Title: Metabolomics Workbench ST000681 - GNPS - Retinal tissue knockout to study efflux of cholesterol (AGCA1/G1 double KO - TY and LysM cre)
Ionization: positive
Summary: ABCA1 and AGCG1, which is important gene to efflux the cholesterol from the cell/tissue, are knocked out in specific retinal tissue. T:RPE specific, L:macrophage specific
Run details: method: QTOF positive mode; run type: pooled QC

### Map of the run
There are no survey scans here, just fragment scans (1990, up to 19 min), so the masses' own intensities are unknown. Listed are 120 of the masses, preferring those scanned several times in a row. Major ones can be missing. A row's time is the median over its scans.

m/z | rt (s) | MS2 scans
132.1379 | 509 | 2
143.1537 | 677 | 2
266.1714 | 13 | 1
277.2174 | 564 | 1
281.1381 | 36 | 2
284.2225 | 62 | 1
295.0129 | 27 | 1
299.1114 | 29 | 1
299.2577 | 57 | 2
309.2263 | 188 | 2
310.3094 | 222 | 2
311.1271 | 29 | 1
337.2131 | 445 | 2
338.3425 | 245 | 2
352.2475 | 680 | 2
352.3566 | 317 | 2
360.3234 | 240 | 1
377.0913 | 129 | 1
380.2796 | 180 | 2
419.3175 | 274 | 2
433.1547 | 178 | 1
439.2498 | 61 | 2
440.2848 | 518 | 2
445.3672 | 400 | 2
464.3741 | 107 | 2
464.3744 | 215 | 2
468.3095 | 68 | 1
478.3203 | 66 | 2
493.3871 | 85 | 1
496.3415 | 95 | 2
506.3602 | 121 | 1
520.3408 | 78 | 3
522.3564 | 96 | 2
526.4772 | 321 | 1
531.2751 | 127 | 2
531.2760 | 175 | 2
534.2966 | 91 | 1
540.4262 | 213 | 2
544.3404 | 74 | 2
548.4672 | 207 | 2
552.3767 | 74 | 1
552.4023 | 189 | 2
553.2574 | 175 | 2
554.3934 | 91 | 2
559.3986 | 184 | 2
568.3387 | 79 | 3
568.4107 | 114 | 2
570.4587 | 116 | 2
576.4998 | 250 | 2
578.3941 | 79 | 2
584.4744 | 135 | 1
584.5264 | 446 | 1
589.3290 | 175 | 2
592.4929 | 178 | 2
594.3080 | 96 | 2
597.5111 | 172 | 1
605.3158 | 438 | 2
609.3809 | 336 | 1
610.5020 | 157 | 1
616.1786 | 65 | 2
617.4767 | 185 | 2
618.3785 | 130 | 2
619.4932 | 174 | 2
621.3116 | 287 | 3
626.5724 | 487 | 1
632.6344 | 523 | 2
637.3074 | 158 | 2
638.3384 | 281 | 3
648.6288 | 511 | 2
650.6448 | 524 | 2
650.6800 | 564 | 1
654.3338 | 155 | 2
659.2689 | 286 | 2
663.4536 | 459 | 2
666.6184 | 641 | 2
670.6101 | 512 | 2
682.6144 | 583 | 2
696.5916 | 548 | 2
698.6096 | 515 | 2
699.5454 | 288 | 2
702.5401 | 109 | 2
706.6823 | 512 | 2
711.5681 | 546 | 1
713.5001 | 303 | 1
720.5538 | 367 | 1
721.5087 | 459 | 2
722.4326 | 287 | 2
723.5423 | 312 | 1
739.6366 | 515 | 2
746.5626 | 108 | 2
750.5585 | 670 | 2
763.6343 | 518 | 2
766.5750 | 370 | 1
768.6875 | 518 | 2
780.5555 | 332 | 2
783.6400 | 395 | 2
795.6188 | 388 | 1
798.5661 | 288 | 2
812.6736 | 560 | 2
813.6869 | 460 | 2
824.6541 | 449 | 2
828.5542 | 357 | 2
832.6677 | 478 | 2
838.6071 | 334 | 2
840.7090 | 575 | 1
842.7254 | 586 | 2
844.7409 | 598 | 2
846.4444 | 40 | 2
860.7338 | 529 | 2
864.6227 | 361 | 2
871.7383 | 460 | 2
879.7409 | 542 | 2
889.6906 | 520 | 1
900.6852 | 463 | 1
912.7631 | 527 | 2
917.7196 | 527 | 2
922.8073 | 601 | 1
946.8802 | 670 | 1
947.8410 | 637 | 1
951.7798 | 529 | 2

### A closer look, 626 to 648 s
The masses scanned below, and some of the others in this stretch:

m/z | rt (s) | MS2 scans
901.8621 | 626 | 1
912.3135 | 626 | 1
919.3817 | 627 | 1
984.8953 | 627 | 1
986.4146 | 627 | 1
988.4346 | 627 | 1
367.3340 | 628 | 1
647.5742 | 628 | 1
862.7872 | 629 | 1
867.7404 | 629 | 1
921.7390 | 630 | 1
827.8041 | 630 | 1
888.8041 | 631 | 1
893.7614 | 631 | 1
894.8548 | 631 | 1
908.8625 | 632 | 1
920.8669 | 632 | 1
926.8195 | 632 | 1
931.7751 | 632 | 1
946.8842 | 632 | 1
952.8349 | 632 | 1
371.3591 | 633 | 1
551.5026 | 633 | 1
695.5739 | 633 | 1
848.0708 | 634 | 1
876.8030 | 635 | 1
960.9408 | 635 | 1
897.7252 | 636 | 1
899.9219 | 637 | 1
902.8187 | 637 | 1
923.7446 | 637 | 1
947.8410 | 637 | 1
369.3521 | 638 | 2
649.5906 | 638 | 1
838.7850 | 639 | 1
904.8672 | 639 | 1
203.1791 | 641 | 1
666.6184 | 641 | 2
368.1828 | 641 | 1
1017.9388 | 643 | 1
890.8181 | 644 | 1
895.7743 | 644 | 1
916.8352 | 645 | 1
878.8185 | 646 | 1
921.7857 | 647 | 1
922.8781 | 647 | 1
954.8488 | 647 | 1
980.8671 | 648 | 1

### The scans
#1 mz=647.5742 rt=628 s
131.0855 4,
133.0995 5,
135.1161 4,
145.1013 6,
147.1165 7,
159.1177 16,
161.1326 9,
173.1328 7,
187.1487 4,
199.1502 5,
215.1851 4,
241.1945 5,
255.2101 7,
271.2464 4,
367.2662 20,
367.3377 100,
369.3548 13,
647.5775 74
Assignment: Probably CE 18:3, C45H74O2, as [M+H]+. (p = 0.87).
Peak assignments:
131.0855 C10H11+
135.1161 C10H15+
145.1013 C11H13+
147.1165 C11H15+
161.1326 C12H17+
173.1328 C13H17+
187.1487 C14H19+
241.1945 C18H25+
255.2101 C19H27+
367.3377 C27H43+
647.5775 C45H75O2+ (precursor)

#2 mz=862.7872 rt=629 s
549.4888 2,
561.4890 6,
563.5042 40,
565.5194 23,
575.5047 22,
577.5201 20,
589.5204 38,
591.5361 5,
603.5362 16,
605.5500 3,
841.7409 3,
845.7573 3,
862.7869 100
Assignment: Level 3: TG 51:2 | C54H100O6 | [M+NH4]+.
Peak assignments:
549.4888 C35H65O4+
561.4890 C36H65O4+
563.5042 C36H67O4+
565.5194 C36H69O4+
575.5047 C37H67O4+
577.5201 C37H69O4+
589.5204 C38H69O4+
591.5361 C38H71O4+
603.5362 C39H71O4+
605.5500 C39H73O4+
845.7573 C54H101O6+
862.7869 C54H104NO6+ (precursor)

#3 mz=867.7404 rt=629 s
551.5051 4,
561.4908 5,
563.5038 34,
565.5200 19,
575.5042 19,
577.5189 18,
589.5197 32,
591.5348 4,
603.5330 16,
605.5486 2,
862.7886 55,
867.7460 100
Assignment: Comes out with scan 2, and together they fit one molecule, C54H100O6, as [M+NH4]+ there and [M+Na]+ here. So this ion is probably C54H100NaO6+.
Peak assignments:
551.5051 C35H67O4+
563.5038 C36H67O4+
565.5200 C36H69O4+
575.5042 C37H67O4+
589.5197 C38H69O4+
867.7460 C54H100NaO6+ (precursor)

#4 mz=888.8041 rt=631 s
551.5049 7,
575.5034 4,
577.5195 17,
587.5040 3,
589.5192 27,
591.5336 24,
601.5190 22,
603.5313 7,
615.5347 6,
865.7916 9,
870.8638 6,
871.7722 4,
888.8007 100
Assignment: Lipid: TG 53:3 (C56H102O6, [M+NH4]+).
Peak assignments:
551.5049 C35H67O4+
575.5034 C37H67O4+
577.5195 C37H69O4+
587.5040 C38H67O4+
589.5192 C38H69O4+
591.5336 C38H71O4+
601.5190 C39H69O4+
603.5313 C39H71O4+
615.5347 C40H71O4+
871.7722 C56H103O6+
888.8007 C56H106NO6+ (precursor)

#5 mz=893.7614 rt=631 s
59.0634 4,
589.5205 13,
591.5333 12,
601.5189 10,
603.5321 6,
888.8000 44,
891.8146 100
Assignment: Appears at about the same time as scan 4, and the two masses fit one molecule, C56H102O6, as [M+NH4]+ there and [M+Na]+ here. The ion is then C56H102NaO6+.

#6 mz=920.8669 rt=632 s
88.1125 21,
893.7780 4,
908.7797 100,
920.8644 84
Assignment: Ion formula probably C58H114NO6+.

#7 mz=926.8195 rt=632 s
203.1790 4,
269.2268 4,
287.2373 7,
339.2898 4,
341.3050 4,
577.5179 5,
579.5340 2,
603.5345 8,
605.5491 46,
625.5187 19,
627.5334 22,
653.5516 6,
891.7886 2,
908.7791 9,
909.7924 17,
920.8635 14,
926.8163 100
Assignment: [M+NH4]+ of TG 56:5, C59H104O6 (rule-based lipid annotation).
Peak assignments:
203.1790 C15H23+
269.2268 C20H29+
287.2373 C20H31O+
339.2898 C21H39O3+
341.3050 C21H41O3+
577.5179 C37H69O4+
579.5340 C37H71O4+
603.5345 C39H71O4+
605.5491 C39H73O4+
625.5187 C41H69O4+
627.5334 C41H71O4+
653.5516 C43H73O4+
908.7791 C59H104O6+•
909.7924 C59H105O6+
926.8163 C59H108NO6+ (precursor)

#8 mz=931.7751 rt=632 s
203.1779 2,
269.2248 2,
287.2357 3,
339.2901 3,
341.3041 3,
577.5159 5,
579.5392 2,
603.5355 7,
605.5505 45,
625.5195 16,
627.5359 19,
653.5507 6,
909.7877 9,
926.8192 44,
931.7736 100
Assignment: Elutes with scan 7, and together they fit one molecule, C59H104O6, as [M+NH4]+ there and [M+Na]+ here. So this ion is probably C59H104NaO6+.
Peak assignments:
339.2901 C21H39O3+
341.3041 C21H41O3+
603.5355 C39H71O4+
627.5359 C41H71O4+
931.7736 C59H104NaO6+ (precursor)

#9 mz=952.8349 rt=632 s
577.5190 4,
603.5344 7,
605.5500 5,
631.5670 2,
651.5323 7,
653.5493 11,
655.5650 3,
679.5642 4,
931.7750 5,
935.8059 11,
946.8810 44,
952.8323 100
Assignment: [M+NH4]+ of TG 58:6, C61H106O6 (rule-based lipid annotation).
Peak assignments:
577.5190 C37H69O4+
603.5344 C39H71O4+
605.5500 C39H73O4+
631.5670 C41H75O4+
651.5323 C43H71O4+
653.5493 C43H73O4+
655.5650 C43H75O4+
679.5642 C45H75O4+
935.8059 C61H107O6+
952.8323 C61H110NO6+ (precursor)

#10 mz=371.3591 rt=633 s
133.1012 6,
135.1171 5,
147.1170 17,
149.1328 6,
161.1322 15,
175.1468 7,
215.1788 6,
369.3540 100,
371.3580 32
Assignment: Ion formula probably C27H45+. What was isolated is the M+2 isotope of that ion. (p = 0.69)

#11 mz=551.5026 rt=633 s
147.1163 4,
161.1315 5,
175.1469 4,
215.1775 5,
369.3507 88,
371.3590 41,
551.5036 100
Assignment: Low-mass fragments fit 161.1315 C12H17+, 147.1163 C11H15+. No confident formula. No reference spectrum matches.

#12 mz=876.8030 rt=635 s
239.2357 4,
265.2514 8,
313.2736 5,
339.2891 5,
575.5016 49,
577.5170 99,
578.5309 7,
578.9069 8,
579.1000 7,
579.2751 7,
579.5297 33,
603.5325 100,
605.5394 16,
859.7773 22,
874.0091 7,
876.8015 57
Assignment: Level 3: TG 52:2 | C55H102O6 | [M+NH4]+.
Peak assignments:
239.2357 C16H31O+
265.2514 C18H33O+
313.2736 C19H37O3+
339.2891 C21H39O3+
575.5016 C37H67O4+
577.5170 C37H69O4+
603.5325 C39H71O4+
605.5394 C38H71NO4+•
859.7773 C55H103O6+
876.8015 C55H106NO6+ (precursor)

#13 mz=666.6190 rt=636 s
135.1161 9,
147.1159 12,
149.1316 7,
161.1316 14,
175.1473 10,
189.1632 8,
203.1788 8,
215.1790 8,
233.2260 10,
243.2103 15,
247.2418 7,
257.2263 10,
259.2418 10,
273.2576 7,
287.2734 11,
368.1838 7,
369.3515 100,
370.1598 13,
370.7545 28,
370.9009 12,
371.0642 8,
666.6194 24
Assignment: CE 18:2, C45H76O2, [M+NH4]+; cholesteryl ester by its class-specific fragments.
Peak assignments:
135.1161 C10H15+
147.1159 C11H15+
149.1316 C11H17+
161.1316 C12H17+
175.1473 C13H19+
189.1632 C14H21+
203.1788 C15H23+
215.1790 C16H23+
233.2260 C17H29+
243.2103 C18H27+
247.2418 C18H31+
257.2263 C19H29+
259.2418 C19H31+
273.2576 C20H33+
287.2734 C21H35+
369.3515 C27H45+
666.6194 C45H80NO2+ (precursor)

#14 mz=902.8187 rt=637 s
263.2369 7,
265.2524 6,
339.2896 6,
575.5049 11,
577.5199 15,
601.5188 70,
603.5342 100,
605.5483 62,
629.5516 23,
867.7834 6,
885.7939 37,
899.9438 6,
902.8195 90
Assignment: Lipid: TG 54:3 (C57H104O6, [M+NH4]+).
Peak assignments:
263.2369 C18H31O+
265.2524 C18H33O+
339.2896 C21H39O3+
575.5049 C37H67O4+
577.5199 C37H69O4+
601.5188 C39H69O4+
603.5342 C39H71O4+
605.5483 C39H73O4+
629.5516 C41H73O4+
867.7834 C57H103O5+
885.7939 C57H105O6+
902.8195 C57H108NO6+ (precursor)

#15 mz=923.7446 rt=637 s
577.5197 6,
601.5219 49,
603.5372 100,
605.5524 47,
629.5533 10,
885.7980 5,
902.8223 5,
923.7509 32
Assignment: Elutes with scan 14, and together they fit one molecule, C57H104O6, as [M+NH4]+ there and [M+K]+ here. So this ion is probably C57H104KO6+.
Peak assignments:
577.5197 C37H69O4+
601.5219 C39H69O4+
603.5372 C39H71O4+
605.5524 C39H73O4+
629.5533 C41H73O4+
923.7509 C57H104KO6+ (precursor)

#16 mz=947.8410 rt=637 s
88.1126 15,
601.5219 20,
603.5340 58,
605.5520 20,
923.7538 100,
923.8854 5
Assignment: Ion formula probably C63H111O5+.

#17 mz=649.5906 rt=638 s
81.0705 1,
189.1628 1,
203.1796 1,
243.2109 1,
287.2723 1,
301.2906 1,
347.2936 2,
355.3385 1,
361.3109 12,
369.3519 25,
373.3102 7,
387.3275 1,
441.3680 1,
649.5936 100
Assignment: Comes out with scan 13, and the two masses fit one molecule, C45H76O2, as [M+NH4]+ there and [M+H]+ here. Tentatively the lipid CE 18:2 (C45H76O2, [M+H]+). (p = 0.56).
Peak assignments:
81.0705 C6H9+
189.1628 C14H21+
203.1796 C15H23+
243.2109 C18H27+
287.2723 C21H35+
347.2936 C23H39O2+
361.3109 C24H41O2+
369.3519 C27H45+
373.3102 C25H41O2+
387.3275 C26H43O2+
649.5936 C45H77O2+ (precursor)

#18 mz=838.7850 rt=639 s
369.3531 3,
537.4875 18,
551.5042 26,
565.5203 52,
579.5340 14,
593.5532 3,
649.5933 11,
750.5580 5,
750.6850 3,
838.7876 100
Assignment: [M+NH4]+ of TG 49:0, C52H100O6 (rule-based lipid annotation).
Peak assignments:
369.3531 C27H45+
537.4875 C34H65O4+
551.5042 C35H67O4+
565.5203 C36H69O4+
579.5340 C37H71O4+
593.5532 C38H73O4+
838.7876 C52H104NO6+ (precursor)

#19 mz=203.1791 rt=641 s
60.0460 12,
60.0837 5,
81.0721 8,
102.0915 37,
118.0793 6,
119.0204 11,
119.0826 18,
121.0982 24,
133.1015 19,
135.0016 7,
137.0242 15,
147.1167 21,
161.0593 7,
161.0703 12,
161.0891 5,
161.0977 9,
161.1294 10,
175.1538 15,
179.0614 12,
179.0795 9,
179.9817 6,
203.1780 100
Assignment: Possibly a dimer of the ion at 102.0915. Mass differences fit C4H8 to 147.1167. Low-mass fragments fit 147.1167 C11H15+, 133.1015 C10H13+. No confident formula. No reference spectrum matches.

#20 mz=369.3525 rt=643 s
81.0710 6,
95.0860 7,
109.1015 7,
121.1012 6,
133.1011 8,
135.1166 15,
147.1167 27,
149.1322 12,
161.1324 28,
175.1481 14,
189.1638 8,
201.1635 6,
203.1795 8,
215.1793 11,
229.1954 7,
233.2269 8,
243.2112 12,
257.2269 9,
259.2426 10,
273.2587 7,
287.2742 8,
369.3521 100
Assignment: Ion formula C27H45+; adduct and structure open. (p = 1.00). Likely class: Steroids and steroid derivatives.
Peak assignments:
95.0860 C7H11+
109.1015 C8H13+
121.1012 C9H13+
133.1011 C10H13+
135.1166 C10H15+
147.1167 C11H15+
149.1322 C11H17+
161.1324 C12H17+
175.1481 C13H19+
189.1638 C14H21+
201.1635 C15H21+
203.1795 C15H23+
215.1793 C16H23+
229.1954 C17H25+
233.2269 C17H29+
243.2112 C18H27+
257.2269 C19H29+
259.2426 C19H31+
273.2587 C20H33+
287.2742 C21H35+
369.3521 C27H45+ (precursor)

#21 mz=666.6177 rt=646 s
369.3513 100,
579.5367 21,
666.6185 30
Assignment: Ion formula C45H80NO2+; adduct and structure open. (p = 1.00). Likely class: Steroids and steroid derivatives.
Peak assignments:
369.3513 C27H45+
579.5367 C40H69NO+•
666.6185 C45H80NO2+ (precursor)

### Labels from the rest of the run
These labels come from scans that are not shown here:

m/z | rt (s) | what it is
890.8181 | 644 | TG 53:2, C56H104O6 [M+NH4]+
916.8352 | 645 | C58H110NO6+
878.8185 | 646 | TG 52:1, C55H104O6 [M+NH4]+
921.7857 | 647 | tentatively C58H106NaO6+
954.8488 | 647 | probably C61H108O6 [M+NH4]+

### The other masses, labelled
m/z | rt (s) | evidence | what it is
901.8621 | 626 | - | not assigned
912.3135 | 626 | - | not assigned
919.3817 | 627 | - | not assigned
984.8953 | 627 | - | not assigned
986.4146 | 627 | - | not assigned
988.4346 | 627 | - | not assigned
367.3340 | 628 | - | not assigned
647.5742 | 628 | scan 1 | likely CE 18:3, C45H74O2 [M+H]+
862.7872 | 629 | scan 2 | TG 51:2, C54H100O6 [M+NH4]+
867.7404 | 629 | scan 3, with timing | probably [M+Na]+ of the molecule that gives 862.7872 (TG 51:2)
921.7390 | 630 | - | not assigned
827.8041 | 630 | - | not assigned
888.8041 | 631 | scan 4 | TG 53:3, C56H102O6 [M+NH4]+
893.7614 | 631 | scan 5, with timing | probably [M+Na]+ of the molecule that gives 888.8041 (TG 53:3)
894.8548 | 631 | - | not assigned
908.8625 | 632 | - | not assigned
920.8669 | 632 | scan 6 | tentatively C58H114NO6+
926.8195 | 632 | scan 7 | TG 56:5, C59H104O6 [M+NH4]+
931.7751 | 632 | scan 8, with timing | probably [M+Na]+ of the molecule that gives 926.8195 (TG 56:5)
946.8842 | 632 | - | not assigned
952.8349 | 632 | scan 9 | TG 58:6, C61H106O6 [M+NH4]+
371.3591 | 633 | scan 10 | perhaps an isotope peak of C27H45+
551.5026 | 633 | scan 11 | not assigned
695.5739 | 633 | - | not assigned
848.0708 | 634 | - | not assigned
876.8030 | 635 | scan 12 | TG 52:2, C55H102O6 [M+NH4]+
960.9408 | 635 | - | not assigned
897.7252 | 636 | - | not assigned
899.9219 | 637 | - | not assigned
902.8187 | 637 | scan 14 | TG 54:3, C57H104O6 [M+NH4]+
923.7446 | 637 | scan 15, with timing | probably [M+K]+ of the molecule that gives 902.8187 (TG 54:3)
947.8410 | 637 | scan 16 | tentatively C63H111O5+
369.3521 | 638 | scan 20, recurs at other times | C27H45+ (perhaps background, or a peak's tail)
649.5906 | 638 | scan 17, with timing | probably [M+H]+ of the molecule that gives 666.6184 (CE 18:2)
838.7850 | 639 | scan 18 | TG 49:0, C52H100O6 [M+NH4]+
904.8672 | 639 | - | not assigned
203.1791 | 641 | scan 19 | not assigned
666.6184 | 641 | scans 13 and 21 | CE 18:2, C45H76O2 [M+NH4]+
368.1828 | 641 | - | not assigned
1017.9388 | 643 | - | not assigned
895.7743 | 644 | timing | probably [M+Na]+ of the molecule that gives 890.8181 (TG 53:2)
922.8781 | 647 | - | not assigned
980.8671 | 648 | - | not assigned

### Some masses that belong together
- At 629 s, 2 masses probably come from one molecule, TG 51:2 (C54H100O6): 862.7872 [M+NH4]+ and 867.7404 [M+Na]+.
- At 631 s, 2 masses probably come from one molecule, TG 53:3 (C56H102O6): 888.8041 [M+NH4]+ and 893.7614 [M+Na]+.
- At 632 s, 2 masses probably come from one molecule, TG 56:5 (C59H104O6): 926.8195 [M+NH4]+ and 931.7751 [M+Na]+.
- At 637 s, 2 masses probably come from one molecule, TG 54:3 (C57H104O6): 902.8187 [M+NH4]+ and 923.7446 [M+K]+.
- At 641 s, 2 masses probably come from one molecule, CE 18:2 (C45H76O2): 666.6184 [M+NH4]+ and 649.5906 [M+H]+.
- At 644 s, 2 masses probably come from one molecule, TG 53:2 (C56H104O6): 890.8181 [M+NH4]+ and 895.7743 [M+Na]+.